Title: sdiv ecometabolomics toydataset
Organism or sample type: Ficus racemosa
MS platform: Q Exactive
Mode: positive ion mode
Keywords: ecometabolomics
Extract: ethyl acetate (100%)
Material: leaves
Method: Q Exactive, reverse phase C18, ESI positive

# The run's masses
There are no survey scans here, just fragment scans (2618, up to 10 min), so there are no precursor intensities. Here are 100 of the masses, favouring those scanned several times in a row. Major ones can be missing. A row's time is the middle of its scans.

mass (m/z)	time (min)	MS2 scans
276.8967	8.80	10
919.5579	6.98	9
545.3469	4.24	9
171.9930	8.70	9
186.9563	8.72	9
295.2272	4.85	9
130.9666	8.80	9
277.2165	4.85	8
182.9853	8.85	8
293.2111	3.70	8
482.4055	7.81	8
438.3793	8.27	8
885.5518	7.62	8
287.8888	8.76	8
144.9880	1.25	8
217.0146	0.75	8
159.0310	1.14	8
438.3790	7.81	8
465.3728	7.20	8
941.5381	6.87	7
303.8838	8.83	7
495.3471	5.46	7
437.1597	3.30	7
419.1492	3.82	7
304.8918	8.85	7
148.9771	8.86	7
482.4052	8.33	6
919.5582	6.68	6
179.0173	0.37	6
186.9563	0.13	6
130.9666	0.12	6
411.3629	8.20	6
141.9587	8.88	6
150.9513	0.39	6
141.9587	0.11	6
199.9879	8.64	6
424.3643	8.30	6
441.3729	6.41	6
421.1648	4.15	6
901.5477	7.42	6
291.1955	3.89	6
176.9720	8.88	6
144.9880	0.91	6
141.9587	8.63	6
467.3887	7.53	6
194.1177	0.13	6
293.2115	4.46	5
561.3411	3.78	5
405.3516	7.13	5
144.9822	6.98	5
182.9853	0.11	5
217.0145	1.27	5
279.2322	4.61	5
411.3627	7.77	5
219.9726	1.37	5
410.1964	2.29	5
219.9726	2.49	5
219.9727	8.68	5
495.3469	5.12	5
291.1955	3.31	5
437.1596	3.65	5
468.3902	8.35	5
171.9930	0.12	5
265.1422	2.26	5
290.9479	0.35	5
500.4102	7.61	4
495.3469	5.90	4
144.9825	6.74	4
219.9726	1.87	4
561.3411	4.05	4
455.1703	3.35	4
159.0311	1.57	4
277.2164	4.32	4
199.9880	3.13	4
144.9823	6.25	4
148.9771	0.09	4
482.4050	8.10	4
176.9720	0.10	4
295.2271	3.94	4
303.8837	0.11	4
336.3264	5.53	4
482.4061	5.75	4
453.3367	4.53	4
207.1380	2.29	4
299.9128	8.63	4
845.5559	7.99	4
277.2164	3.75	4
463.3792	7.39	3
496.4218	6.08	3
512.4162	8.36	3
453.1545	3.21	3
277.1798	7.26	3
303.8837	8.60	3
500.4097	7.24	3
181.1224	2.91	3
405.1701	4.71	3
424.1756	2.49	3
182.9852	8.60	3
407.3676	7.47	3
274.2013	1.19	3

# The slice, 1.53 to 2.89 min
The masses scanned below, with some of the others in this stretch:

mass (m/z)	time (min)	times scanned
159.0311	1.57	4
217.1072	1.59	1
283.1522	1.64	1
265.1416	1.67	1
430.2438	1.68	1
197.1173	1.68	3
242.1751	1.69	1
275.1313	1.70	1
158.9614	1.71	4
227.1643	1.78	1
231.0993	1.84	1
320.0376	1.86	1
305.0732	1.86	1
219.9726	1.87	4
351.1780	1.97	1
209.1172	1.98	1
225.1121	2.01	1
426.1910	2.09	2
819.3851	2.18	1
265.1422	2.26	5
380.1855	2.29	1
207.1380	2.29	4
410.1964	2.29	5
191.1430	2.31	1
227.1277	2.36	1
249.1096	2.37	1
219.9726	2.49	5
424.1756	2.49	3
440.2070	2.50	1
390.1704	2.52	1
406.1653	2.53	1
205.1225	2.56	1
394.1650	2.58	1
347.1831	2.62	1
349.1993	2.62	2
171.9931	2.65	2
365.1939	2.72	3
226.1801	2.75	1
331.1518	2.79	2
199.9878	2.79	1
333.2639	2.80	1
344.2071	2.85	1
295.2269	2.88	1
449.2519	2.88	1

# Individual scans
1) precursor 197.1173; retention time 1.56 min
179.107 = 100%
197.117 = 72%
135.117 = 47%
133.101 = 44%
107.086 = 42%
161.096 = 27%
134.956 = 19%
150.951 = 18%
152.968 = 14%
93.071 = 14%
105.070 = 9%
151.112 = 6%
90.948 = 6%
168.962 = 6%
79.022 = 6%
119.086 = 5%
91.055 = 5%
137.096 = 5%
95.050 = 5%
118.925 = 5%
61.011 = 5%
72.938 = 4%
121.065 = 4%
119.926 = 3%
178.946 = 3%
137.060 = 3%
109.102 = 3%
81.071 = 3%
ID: Loliolide, C11H16O3, [M+H]+, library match (level 2). SMILES CC1(C)CC(O)CC2(C)OC(=O)C=C12.
Assigned peaks:
81.071 C6H9+ (C5H8O3 lost)
91.055 C7H7+ (C4H10O3 lost)
93.071 C7H9+ (C4H8O3 lost)
95.050 C6H7O+ (C5H10O2 lost)
105.070 C8H9+ (C3H8O3 lost)
107.086 C8H11+ (C3H6O3 lost)
109.102 C8H13+ (C3H4O3 lost)
119.086 C9H11+ (C2H6O3 lost)
121.065 C8H9O+ (C3H8O2 lost)
135.117 C10H15+ (CH2O3 lost)
137.060 C8H9O2+ (C3H8O lost)
137.096 C9H13O+ (C2H4O2 lost)
151.112 C10H15O+ (CH2O2 lost)
161.096 C11H13O+ (2 H2O lost)
179.107 C11H15O2+ (H2O lost)
197.117 C11H17O3+ (precursor)

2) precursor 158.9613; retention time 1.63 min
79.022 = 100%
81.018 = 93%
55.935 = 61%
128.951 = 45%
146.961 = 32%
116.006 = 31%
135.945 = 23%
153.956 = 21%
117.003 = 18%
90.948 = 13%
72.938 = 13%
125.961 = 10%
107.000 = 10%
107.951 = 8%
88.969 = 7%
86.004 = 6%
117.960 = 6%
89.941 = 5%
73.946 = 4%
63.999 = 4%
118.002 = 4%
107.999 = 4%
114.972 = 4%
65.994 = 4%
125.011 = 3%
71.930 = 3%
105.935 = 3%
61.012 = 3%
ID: Likely salt cluster ion. Estimated probability 0.80.

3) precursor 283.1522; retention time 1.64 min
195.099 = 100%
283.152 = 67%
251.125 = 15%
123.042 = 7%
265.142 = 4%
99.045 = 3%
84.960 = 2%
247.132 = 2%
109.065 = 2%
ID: C13H24NaO5+; most likely C13H24O5 as [M+Na]+. No structure assigned. Estimated probability 0.87.
Assigned peaks:
123.042 C5H8NaO2+ (C8H16O3 lost)
195.099 C9H16NaO3+ (C4H8O2 lost)
283.152 C13H24NaO5+ (precursor)

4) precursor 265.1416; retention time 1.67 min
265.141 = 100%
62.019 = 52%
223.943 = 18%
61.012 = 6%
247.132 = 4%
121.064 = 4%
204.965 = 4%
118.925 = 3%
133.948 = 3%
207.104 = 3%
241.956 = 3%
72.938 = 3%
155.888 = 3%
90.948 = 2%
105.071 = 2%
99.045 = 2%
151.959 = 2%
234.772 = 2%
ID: Ion formula probably C13H22NaO4+. Another ion of the same compound would help confirm this.

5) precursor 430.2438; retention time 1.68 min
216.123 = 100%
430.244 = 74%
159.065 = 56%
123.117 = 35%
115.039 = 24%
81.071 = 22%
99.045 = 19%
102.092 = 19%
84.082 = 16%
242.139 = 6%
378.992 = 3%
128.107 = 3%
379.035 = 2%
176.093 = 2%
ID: Likely COC(=O)CCC(=O)OCCN1C(C)(C)CC(OC(=O)CCC(=O)OC)CC1(C)C (C21H35NO8, [M+H]+). Estimated probability 0.77.
Assigned peaks:
81.071 C6H9+
84.082 C5H10N+ tetrahydropyridinium (piperidine type)
99.045 C5H7O2+
102.092 C5H12NO+
115.039 C5H7O3+ (piece *C(=O)CCC(=O)OC)
123.117 C9H15+
159.065 C7H11O4+ (piece *CCOC(=O)CCC(=O)OC)
216.123 C10H18NO4+
430.244 C21H36NO8+ (precursor)
Candidates for C21H35NO8 [M+H]+, with the chance of each:
COC(=O)CCC(=O)OCCN1C(C)(C)CC(OC(=O)CCC(=O)OC)CC1(C)C 0.77
other 0.23

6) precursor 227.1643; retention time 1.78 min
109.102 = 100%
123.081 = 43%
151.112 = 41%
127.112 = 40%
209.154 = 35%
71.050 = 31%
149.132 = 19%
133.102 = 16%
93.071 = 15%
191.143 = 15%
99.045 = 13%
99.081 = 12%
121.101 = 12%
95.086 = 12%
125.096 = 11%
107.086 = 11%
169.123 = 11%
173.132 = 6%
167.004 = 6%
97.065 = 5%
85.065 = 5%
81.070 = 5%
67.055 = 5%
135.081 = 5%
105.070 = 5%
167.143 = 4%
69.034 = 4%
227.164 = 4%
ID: C13H23O3+; most likely C13H22O3 as [M+H]+. No structure assigned. Estimated probability 0.89.
Assigned peaks:
67.055 C5H7+ (C8H16O3 lost)
69.034 C4H5O+ (C9H18O2 lost)
71.050 C4H7O+ (C9H16O2 lost)
81.070 C6H9+ (C7H14O3 lost)
85.065 C5H9O+ (C8H14O2 lost)
93.071 C7H9+ (C6H14O3 lost)
95.086 C7H11+ (C6H12O3 lost)
97.065 C6H9O+ (C7H14O2 lost)
99.045 C5H7O2+ (C8H16O lost)
99.081 C6H11O+ (C7H12O2 lost)
105.070 C8H9+
107.086 C8H11+ (C5H12O3 lost)
109.102 C8H13+ (C5H10O3 lost)
123.081 C8H11O+ (C5H12O2 lost)
125.096 C8H13O+ (C5H10O2 lost)
127.112 C8H15O+ (C5H8O2 lost)
149.132 C11H17+ (C2H6O3 lost)
151.112 C10H15O+ (C3H8O2 lost)
169.123 C10H17O2+ (C3H6O lost)
173.132 C13H17+ (3 H2O lost)
191.143 C13H19O+ (2 H2O lost)
209.154 C13H21O2+ (H2O lost)
227.164 C13H23O3+ (precursor)
Candidates for C13H22O3 [M+H]+, with the chance of each:
6,6-dimethyl-2,5,10-undecanetrione, CC(=O)CCCC(C)(C)C(=O)CCC(C)=O 0.19
other 0.81

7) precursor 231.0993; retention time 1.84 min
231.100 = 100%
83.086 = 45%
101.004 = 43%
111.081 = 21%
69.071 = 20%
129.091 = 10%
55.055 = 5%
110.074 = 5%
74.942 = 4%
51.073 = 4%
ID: Composition C12H16NaO3+; not identified further. Another ion of the same compound would help confirm this. Estimated probability 0.96.
Assigned peaks:
55.055 C4H7+ (C8H9NaO3 lost)
69.071 C5H9+ (C7H7NaO3 lost)
83.086 C6H11+ (C6H5NaO3 lost)
111.081 C7H11O+ (C5H5NaO2 lost)
129.091 C7H13O2+ (C5H3NaO lost)
231.100 C12H16NaO3+ (precursor)

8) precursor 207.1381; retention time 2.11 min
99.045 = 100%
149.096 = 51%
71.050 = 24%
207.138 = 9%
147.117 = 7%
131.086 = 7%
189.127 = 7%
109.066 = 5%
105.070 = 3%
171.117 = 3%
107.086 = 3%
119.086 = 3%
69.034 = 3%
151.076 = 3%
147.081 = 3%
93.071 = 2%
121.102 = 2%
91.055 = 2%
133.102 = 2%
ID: Composition C13H19O2+; not identified further. Estimated probability 0.99.
Assigned peaks:
71.050 C4H7O+ (C9H12O lost)
99.045 C5H7O2+ (C8H12 lost)
109.066 C7H9O+ (C6H10O lost)
131.086 C10H11+ (C3H8O2 lost)
147.117 C11H15+ (C2H4O2 lost)
149.096 C10H13O+ (C3H6O lost)
189.127 C13H17O+ (H2O lost)
207.138 C13H19O2+ (precursor)

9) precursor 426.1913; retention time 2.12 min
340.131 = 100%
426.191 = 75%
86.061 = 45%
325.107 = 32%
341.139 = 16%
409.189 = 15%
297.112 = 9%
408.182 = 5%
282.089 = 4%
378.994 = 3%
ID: C24H28NO6+; most likely C24H27NO6 as [M+H]+. No structure assigned. Estimated probability 0.74.
Assigned peaks:
86.061 C4H8NO+
325.107 C19H17O5+ (C5H11NO lost)
340.131 C20H20O5+•
341.139 C20H21O5+ (C4H7NO lost)
408.182 C24H26NO5+ (H2O lost)
409.189 C24H27NO5+•
426.191 C24H28NO6+ (precursor)

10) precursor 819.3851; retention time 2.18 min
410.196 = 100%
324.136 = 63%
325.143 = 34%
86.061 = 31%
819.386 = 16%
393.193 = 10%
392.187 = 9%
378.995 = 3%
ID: C48H55N2O10+; most likely C24H27NO5 as [2M+H]+. No structure assigned. Another ion of the same compound would help confirm this. Estimated probability 0.80.
Assigned peaks:
86.061 C4H8NO+
392.187 C24H26NO4+
393.193 C21H29O7+
410.196 C21H30O8+•
819.386 C48H55N2O10+ (precursor)

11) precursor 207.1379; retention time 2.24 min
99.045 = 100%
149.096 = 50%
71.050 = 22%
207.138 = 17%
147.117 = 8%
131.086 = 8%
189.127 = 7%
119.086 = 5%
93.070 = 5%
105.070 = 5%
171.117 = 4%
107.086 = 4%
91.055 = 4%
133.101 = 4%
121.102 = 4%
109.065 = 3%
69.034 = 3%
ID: Composition C13H19O2+; not identified further. Estimated probability 0.99.
Assigned peaks:
71.050 C4H7O+ (C9H12O lost)
93.070 C7H9+ (C6H10O2 lost)
99.045 C5H7O2+ (C8H12 lost)
105.070 C8H9+ (C5H10O2 lost)
119.086 C9H11+ (C4H8O2 lost)
131.086 C10H11+ (C3H8O2 lost)
147.117 C11H15+ (C2H4O2 lost)
149.096 C10H13O+ (C3H6O lost)
171.117 C13H15+ (2 H2O lost)
207.138 C13H19O2+ (precursor)

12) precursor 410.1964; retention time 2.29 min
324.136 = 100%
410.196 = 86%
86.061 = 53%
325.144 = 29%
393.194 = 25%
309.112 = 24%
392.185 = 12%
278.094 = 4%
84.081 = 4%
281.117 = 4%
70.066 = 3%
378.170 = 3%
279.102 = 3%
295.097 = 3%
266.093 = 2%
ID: Composition C24H28NO5+; not identified further.

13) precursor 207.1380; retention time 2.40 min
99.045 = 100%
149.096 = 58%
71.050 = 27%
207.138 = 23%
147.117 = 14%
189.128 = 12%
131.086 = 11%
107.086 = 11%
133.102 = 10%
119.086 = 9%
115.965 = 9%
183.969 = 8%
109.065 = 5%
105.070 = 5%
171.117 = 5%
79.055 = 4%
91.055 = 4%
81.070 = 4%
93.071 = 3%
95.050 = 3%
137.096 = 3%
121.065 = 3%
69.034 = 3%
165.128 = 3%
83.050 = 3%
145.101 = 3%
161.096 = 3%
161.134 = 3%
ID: Composition C13H19O2+; not identified further. Estimated probability 0.99.
Assigned peaks:
71.050 C4H7O+ (C9H12O lost)
79.055 C6H7+ (C7H12O2 lost)
81.070 C6H9+ (C7H10O2 lost)
91.055 C7H7+ (C6H12O2 lost)
99.045 C5H7O2+ (C8H12 lost)
105.070 C8H9+ (C5H10O2 lost)
107.086 C8H11+ (C5H8O2 lost)
109.065 C7H9O+ (C6H10O lost)
119.086 C9H11+ (C4H8O2 lost)
131.086 C10H11+ (C3H8O2 lost)
147.117 C11H15+ (C2H4O2 lost)
149.096 C10H13O+ (C3H6O lost)
171.117 C13H15+ (2 H2O lost)
189.128 C13H17O+ (H2O lost)
207.138 C13H19O2+ (precursor)

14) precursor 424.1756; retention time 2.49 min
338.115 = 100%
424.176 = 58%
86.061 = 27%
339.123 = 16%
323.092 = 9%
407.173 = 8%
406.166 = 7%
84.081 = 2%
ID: Ion formula probably C24H26NO6+. Estimated probability 0.73.
Assigned peaks:
86.061 C4H8NO+
323.092 C19H15O5+ (C5H11NO lost)
338.115 C20H18O5+•
339.123 C20H19O5+ (C4H7NO lost)
406.166 C24H24NO5+ (H2O lost)
424.176 C24H26NO6+ (precursor)

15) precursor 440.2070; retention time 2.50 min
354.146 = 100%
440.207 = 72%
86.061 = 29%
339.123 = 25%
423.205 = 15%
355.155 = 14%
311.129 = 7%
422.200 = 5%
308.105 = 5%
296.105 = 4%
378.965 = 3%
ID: Ion formula probably C25H30NO6+.

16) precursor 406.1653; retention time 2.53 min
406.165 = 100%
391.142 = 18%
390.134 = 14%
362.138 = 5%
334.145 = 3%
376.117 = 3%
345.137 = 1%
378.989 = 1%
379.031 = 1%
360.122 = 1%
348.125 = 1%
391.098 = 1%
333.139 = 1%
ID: Ion formula probably C24H24NO5+.

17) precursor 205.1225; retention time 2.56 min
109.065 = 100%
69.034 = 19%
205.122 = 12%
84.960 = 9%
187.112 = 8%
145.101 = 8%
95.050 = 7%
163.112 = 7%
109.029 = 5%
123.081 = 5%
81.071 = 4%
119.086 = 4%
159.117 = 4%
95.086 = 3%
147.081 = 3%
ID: Composition C13H17O2+; not identified further. Estimated probability 1.00.
Assigned peaks:
69.034 C4H5O+ (C9H12O lost)
81.071 C6H9+ (C7H8O2 lost)
95.050 C6H7O+ (C7H10O lost)
109.029 C6H5O2+ (C7H12 lost)
109.065 C7H9O+ (C6H8O lost)
123.081 C8H11O+ (C5H6O lost)
145.101 C11H13+ (C2H4O2 lost)
163.112 C11H15O+ (C2H2O lost)
187.112 C13H15O+ (H2O lost)
205.122 C13H17O2+ (precursor)

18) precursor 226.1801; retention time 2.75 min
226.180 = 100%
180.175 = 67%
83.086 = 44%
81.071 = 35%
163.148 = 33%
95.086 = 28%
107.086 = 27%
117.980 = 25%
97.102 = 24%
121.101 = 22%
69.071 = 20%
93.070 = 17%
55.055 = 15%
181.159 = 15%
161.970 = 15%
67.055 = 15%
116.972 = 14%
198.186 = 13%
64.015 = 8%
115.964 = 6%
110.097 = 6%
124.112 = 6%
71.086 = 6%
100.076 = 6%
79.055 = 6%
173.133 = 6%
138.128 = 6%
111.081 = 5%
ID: Composition C13H24NO2+; not identified further. Estimated probability 1.00.
Assigned peaks:
55.055 C4H7+ (C9H17NO2 lost)
67.055 C5H7+ (C8H17NO2 lost)
69.071 C5H9+ (C8H15NO2 lost)
71.086 C5H11+ (C8H13NO2 lost)
79.055 C6H7+ (C7H17NO2 lost)
81.071 C6H9+ (C7H15NO2 lost)
83.086 C6H11+ (C7H13NO2 lost)
93.070 C7H9+ (C6H15NO2 lost)
95.086 C7H11+ (C6H13NO2 lost)
97.102 C7H13+ (C6H11NO2 lost)
100.076 C5H10NO+ (C8H14O lost)
107.086 C8H11+ (C5H13NO2 lost)
110.097 C7H12N+ (C6H12O2 lost)
111.081 C7H11O+ (C6H13NO lost)
124.112 C8H14N+ (C5H10O2 lost)
138.128 C9H16N+ (C4H8O2 lost)
163.148 C12H19+ (CH5NO2 lost)
173.133 C13H17+ (2 H2O + NH3 lost)
180.175 C12H22N+ (CH2O2 lost)
181.159 C12H21O+ (CH3NO lost)
198.186 C12H24NO+ (CO lost)
226.180 C13H24NO2+ (precursor)

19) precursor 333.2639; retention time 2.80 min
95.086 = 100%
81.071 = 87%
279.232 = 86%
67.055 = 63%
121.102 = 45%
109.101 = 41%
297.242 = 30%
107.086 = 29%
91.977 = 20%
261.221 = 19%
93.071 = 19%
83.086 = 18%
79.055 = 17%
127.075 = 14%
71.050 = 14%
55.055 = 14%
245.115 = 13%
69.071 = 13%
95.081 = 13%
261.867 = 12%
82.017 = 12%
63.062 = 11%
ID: C18H37O5+; most likely C18H36O5 as [M+H]+. No structure assigned. Estimated probability 0.93.
Assigned peaks:
55.055 C4H7+
67.055 C5H7+
69.071 C5H9+
71.050 C4H7O+
79.055 C6H7+
81.071 C6H9+
83.086 C6H11+
93.071 C7H9+
95.086 C7H11+
107.086 C8H11+
109.101 C8H13+
127.075 C7H11O2+
Candidates for C18H36O5 [M+H]+, with the chance of each:
CCCCCC(O)C(O)CC(O)CCCCCCCCC(=O)O (in silico) 0.05
9,10,13-trihydroxystearic acid, CCCCCC(O)CCC(O)C(O)CCCCCCCC(=O)O 0.04
9,12,13-trihydroxyoctadecanoic acid, CCCCCC(O)C(O)CCC(O)CCCCCCCC(=O)O (in silico) 0.03
other 0.88

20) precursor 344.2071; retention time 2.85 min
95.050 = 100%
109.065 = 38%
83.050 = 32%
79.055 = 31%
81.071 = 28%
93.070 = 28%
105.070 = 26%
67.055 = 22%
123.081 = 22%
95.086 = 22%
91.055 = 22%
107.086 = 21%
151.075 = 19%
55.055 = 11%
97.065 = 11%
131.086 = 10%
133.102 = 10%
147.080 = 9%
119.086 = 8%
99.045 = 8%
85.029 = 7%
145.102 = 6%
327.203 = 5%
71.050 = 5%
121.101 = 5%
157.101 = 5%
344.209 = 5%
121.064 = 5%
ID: C17H30NO6+; most likely C17H26O6 as [M+NH4]+. No structure assigned. Estimated probability 0.91.
Assigned peaks:
55.055 C4H7+
67.055 C5H7+
71.050 C4H7O+
79.055 C6H7+
81.071 C6H9+
83.050 C5H7O+
85.029 C4H5O2+
91.055 C7H7+
93.070 C7H9+
95.050 C6H7O+
95.086 C7H11+
97.065 C6H9O+
99.045 C5H7O2+
105.070 C8H9+
107.086 C8H11+
109.065 C7H9O+
119.086 C9H11+
121.064 C8H9O+
123.081 C8H11O+
131.086 C10H11+
145.102 C11H13+
151.075 C9H11O2+ (C8H19NO4 lost)
157.101 C12H13+
344.209 C17H30NO6+ (precursor)

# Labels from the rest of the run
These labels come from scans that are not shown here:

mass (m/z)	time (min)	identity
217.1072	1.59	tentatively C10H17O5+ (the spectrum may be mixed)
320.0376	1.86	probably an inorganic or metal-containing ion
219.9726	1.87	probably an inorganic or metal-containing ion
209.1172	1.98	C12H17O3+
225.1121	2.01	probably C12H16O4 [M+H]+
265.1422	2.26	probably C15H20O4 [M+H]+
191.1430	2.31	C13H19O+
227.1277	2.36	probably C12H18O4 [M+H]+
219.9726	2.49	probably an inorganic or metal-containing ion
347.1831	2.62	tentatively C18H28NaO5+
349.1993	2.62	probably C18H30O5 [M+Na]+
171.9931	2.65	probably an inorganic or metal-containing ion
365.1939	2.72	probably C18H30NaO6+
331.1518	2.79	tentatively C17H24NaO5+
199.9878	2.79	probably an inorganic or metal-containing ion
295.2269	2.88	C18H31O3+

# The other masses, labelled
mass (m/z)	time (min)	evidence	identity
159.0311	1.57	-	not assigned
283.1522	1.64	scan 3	probably C13H24O5 [M+Na]+
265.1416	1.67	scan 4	tentatively C13H22NaO4+
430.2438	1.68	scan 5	likely COC(=O)CCC(=O)OCCN1C(C)(C)CC(OC(=O)CCC(=O)OC)CC1(C)C, C21H35NO8 [M+H]+, usually a lab contaminant
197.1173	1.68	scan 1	putatively Loliolide, C11H16O3 [M+H]+
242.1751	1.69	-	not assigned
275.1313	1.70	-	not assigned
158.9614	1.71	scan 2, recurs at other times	probably a salt cluster ion (perhaps background, or a peak's tail)
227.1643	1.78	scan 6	probably C13H22O3 [M+H]+
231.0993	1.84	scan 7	probably C12H16NaO3+
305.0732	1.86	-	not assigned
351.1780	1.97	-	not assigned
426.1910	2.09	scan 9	probably C24H27NO6 [M+H]+
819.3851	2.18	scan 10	probably C24H27NO5 [2M+H]+
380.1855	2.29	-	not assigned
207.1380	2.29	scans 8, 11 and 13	C13H19O2+
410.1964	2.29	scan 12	probably C24H28NO5+
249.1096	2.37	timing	probably [M+Na]+ of the molecule that gives 227.1277 (C12H18O4)
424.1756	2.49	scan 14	tentatively C24H26NO6+
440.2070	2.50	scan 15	tentatively C25H30NO6+
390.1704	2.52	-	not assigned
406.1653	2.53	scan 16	tentatively C24H24NO5+
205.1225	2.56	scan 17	C13H17O2+
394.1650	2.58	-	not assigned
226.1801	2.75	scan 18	C13H24NO2+
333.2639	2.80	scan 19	probably C18H36O5 [M+H]+
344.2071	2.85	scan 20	probably C17H26O6 [M+NH4]+
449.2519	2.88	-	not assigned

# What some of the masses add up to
- At 2.36 min, 2 masses probably come from one molecule, C12H18O4: 227.1277 [M+H]+ and 249.1096 [M+Na]+.